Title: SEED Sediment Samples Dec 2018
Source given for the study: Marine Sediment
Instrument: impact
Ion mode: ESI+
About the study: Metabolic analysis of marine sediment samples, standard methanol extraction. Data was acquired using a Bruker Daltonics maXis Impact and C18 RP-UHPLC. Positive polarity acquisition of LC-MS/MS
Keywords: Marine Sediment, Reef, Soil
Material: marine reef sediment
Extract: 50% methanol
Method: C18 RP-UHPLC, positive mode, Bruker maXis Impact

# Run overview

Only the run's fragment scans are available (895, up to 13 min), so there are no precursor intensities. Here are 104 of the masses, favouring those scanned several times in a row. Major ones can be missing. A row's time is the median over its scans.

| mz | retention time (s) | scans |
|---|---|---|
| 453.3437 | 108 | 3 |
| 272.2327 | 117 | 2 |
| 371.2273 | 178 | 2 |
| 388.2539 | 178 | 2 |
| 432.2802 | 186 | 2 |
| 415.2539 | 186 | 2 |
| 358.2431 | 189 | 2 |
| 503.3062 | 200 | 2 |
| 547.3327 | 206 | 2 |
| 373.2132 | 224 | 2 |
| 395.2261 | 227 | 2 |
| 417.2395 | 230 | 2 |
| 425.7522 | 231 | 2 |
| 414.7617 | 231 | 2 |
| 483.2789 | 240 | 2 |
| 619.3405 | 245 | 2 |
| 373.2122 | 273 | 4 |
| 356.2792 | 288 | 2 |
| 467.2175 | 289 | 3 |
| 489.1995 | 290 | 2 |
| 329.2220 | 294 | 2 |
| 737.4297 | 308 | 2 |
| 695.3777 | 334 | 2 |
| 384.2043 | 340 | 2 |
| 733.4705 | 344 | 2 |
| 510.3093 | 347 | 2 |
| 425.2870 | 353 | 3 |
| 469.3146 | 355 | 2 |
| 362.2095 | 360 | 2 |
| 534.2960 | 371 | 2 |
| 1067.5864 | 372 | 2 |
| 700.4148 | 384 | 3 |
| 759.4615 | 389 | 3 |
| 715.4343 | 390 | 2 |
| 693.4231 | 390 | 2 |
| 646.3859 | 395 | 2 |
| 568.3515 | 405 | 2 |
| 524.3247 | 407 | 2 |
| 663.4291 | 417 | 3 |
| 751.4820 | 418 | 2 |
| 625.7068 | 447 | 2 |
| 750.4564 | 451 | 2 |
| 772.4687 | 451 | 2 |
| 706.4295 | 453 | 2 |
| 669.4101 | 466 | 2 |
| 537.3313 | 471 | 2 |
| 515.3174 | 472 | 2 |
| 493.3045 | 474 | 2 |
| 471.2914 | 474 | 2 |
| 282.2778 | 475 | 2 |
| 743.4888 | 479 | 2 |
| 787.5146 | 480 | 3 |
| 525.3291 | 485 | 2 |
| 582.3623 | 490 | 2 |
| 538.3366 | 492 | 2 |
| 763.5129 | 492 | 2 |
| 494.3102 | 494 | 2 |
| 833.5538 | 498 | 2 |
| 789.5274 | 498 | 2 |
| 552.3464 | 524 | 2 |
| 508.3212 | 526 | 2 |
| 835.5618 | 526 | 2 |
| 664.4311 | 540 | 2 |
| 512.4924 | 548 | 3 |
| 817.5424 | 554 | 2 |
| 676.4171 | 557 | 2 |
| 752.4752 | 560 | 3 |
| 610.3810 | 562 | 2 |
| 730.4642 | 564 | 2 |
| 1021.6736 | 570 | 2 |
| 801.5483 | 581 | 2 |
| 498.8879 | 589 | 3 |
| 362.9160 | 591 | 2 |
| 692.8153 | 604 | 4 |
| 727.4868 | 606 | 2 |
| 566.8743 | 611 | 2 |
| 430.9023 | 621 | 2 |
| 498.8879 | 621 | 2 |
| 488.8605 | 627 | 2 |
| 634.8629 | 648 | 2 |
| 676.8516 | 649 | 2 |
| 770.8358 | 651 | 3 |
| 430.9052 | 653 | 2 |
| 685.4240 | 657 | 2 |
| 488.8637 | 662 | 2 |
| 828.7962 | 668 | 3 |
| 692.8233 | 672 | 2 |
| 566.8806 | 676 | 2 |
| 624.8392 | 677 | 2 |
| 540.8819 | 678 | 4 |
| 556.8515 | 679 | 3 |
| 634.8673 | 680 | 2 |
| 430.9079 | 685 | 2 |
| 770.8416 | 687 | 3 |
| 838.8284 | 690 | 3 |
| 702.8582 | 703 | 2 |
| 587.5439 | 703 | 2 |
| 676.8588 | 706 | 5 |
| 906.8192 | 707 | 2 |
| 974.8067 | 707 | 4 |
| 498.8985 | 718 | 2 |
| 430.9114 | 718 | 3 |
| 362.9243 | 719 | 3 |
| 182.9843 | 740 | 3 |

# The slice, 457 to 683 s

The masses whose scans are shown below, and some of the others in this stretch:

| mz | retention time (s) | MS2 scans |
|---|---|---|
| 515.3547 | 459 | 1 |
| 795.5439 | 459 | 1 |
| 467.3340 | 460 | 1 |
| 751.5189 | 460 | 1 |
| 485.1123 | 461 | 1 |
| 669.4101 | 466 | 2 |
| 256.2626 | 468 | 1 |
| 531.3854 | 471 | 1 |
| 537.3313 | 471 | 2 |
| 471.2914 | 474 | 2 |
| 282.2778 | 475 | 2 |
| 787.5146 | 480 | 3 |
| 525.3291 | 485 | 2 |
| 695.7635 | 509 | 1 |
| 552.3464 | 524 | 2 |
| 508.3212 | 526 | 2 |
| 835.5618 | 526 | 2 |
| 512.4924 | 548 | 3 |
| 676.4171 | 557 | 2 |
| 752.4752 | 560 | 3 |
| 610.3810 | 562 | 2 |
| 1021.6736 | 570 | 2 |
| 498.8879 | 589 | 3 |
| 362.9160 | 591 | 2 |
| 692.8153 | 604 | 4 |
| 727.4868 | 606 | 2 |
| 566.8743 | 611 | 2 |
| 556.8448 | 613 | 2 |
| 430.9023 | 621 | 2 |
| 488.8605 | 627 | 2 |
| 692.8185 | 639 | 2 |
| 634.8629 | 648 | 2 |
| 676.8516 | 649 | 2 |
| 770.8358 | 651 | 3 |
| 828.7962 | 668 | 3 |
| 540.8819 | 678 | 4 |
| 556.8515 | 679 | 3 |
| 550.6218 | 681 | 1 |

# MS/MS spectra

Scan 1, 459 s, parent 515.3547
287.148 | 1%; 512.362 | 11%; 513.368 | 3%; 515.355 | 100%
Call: Ion formula probably C26H52NaO8+.

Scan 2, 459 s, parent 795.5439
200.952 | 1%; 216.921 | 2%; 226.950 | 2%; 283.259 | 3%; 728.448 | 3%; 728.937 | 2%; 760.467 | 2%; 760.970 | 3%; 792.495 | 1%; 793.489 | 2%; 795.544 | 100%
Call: Ion formula probably C39H80NaO14+. Another ion of the same compound would help confirm this.

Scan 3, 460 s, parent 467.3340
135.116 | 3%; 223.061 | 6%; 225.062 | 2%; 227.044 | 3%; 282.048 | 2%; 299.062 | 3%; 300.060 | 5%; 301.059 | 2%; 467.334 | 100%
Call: Likely siloxane background ion. This scan alone may not settle the call.

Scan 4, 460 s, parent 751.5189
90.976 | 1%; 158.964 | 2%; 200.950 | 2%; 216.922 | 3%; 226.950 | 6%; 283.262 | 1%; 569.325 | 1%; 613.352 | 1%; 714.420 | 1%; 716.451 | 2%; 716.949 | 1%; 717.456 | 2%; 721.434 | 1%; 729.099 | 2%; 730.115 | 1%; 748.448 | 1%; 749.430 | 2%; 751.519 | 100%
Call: Ion formula probably C37H76NaO13+. Another ion of the same compound would help confirm this.

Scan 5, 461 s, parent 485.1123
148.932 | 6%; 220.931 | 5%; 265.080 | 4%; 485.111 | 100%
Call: Ion formula C23H21F3N2NaO3S+; adduct and structure open. Another ion of the same compound would help confirm this.

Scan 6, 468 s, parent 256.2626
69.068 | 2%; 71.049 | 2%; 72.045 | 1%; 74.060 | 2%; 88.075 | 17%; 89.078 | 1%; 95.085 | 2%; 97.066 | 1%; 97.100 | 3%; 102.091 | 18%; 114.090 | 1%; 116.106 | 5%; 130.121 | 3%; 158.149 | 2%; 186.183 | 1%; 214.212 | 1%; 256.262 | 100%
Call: [M+H]+ of C16H33NO; a weak lead is amylamine-C11:0, CCCCCCCCCCC(=O)NCCCCC or something close to it. This scan alone may not settle the call.
Fragment ions: 71.049 C4H7O+ | 72.045 C3H6NO+ | 74.060 C3H8NO+ | 88.075 C4H10NO+ | 95.085 C7H11+ | 102.091 C5H12NO+ | 256.262 C16H34NO+ (precursor)

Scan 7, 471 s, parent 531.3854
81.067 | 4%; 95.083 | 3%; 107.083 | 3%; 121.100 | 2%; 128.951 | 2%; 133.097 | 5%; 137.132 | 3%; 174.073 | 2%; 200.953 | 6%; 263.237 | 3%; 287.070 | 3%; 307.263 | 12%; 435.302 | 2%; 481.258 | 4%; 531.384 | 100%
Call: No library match. No confident formula. By mass alone: 137.132 C10H17+, 133.097 C5H13N2O2+.

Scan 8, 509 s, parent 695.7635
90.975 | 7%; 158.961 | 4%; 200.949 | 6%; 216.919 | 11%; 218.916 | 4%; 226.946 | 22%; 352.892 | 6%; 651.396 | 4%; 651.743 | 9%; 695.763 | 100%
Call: Likely inorganic or metal-containing ion.

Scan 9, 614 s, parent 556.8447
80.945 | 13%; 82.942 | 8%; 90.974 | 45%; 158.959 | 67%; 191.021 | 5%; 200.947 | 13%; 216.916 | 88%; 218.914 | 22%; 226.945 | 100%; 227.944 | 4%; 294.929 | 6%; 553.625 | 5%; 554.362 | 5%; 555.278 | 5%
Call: Likely inorganic or metal-containing ion.

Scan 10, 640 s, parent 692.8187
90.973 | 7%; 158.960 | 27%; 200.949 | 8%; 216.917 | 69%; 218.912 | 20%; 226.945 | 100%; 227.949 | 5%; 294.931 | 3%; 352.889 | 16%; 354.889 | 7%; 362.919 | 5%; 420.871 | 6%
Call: Likely inorganic or metal-containing ion.

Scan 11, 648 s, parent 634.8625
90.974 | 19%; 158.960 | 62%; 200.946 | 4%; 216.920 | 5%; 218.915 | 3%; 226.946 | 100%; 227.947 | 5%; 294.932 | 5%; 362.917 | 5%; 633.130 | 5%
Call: Likely inorganic or metal-containing ion.

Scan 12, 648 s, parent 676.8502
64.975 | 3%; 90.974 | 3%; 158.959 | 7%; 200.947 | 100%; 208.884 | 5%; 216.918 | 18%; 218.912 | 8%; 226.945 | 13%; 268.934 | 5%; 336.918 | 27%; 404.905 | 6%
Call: Likely inorganic or metal-containing ion.

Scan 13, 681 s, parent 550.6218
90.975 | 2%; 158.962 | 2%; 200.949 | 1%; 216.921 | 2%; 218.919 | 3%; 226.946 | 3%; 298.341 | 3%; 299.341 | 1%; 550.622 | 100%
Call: Likely inorganic or metal-containing ion.

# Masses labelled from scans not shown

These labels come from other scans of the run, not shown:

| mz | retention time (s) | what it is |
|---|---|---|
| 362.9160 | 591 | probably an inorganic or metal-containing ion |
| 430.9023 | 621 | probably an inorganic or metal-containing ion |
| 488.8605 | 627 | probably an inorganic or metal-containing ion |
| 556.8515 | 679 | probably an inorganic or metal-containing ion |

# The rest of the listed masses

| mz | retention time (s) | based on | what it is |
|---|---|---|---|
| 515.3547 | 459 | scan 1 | tentatively C26H52NaO8+ |
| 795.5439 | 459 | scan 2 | tentatively C39H80NaO14+ |
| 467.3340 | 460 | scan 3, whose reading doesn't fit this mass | no label |
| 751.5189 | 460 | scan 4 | tentatively C37H76NaO13+ |
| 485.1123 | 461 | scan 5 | probably C23H21F3N2NaO3S+ |
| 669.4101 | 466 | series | probably an ethoxylated polymer, in a series with steps of C2H4O |
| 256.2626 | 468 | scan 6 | tentatively amylamine-C11:0 or an isomer, C16H33NO [M+H]+ |
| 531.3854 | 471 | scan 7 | no label |
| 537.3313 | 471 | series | probably an ethoxylated polymer, in a series with steps of C2H4O |
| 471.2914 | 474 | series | probably an ethoxylated polymer, in a series with steps of C2H4O |
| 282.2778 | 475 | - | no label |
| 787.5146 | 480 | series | probably an ethoxylated polymer, in a series with steps of C2H4O |
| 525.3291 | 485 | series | probably an ethoxylated polymer, in a series with steps of C2H4O |
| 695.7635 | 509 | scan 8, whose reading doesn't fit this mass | no label |
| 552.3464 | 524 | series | probably an ethoxylated polymer, in a series with steps of C2H4O |
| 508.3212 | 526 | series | probably an ethoxylated polymer, in a series with steps of C2H4O |
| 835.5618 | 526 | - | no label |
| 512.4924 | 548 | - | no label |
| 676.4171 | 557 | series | probably an ethoxylated polymer, in a series with steps of C2H4O |
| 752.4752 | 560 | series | probably an ethoxylated polymer, in a series with steps of C2H4O |
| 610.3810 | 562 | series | probably an ethoxylated polymer, in a series with steps of C2H4O |
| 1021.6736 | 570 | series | probably an ethoxylated polymer, in a series with steps of C2H4O |
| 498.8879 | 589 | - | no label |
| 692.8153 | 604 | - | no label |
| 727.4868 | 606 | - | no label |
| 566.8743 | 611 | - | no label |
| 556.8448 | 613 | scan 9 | probably an inorganic or metal-containing ion |
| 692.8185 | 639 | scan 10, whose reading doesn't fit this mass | no label |
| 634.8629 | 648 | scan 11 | probably an inorganic or metal-containing ion |
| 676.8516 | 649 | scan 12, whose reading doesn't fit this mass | no label |
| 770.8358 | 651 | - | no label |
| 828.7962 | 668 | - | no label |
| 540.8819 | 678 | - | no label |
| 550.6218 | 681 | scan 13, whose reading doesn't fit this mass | no label |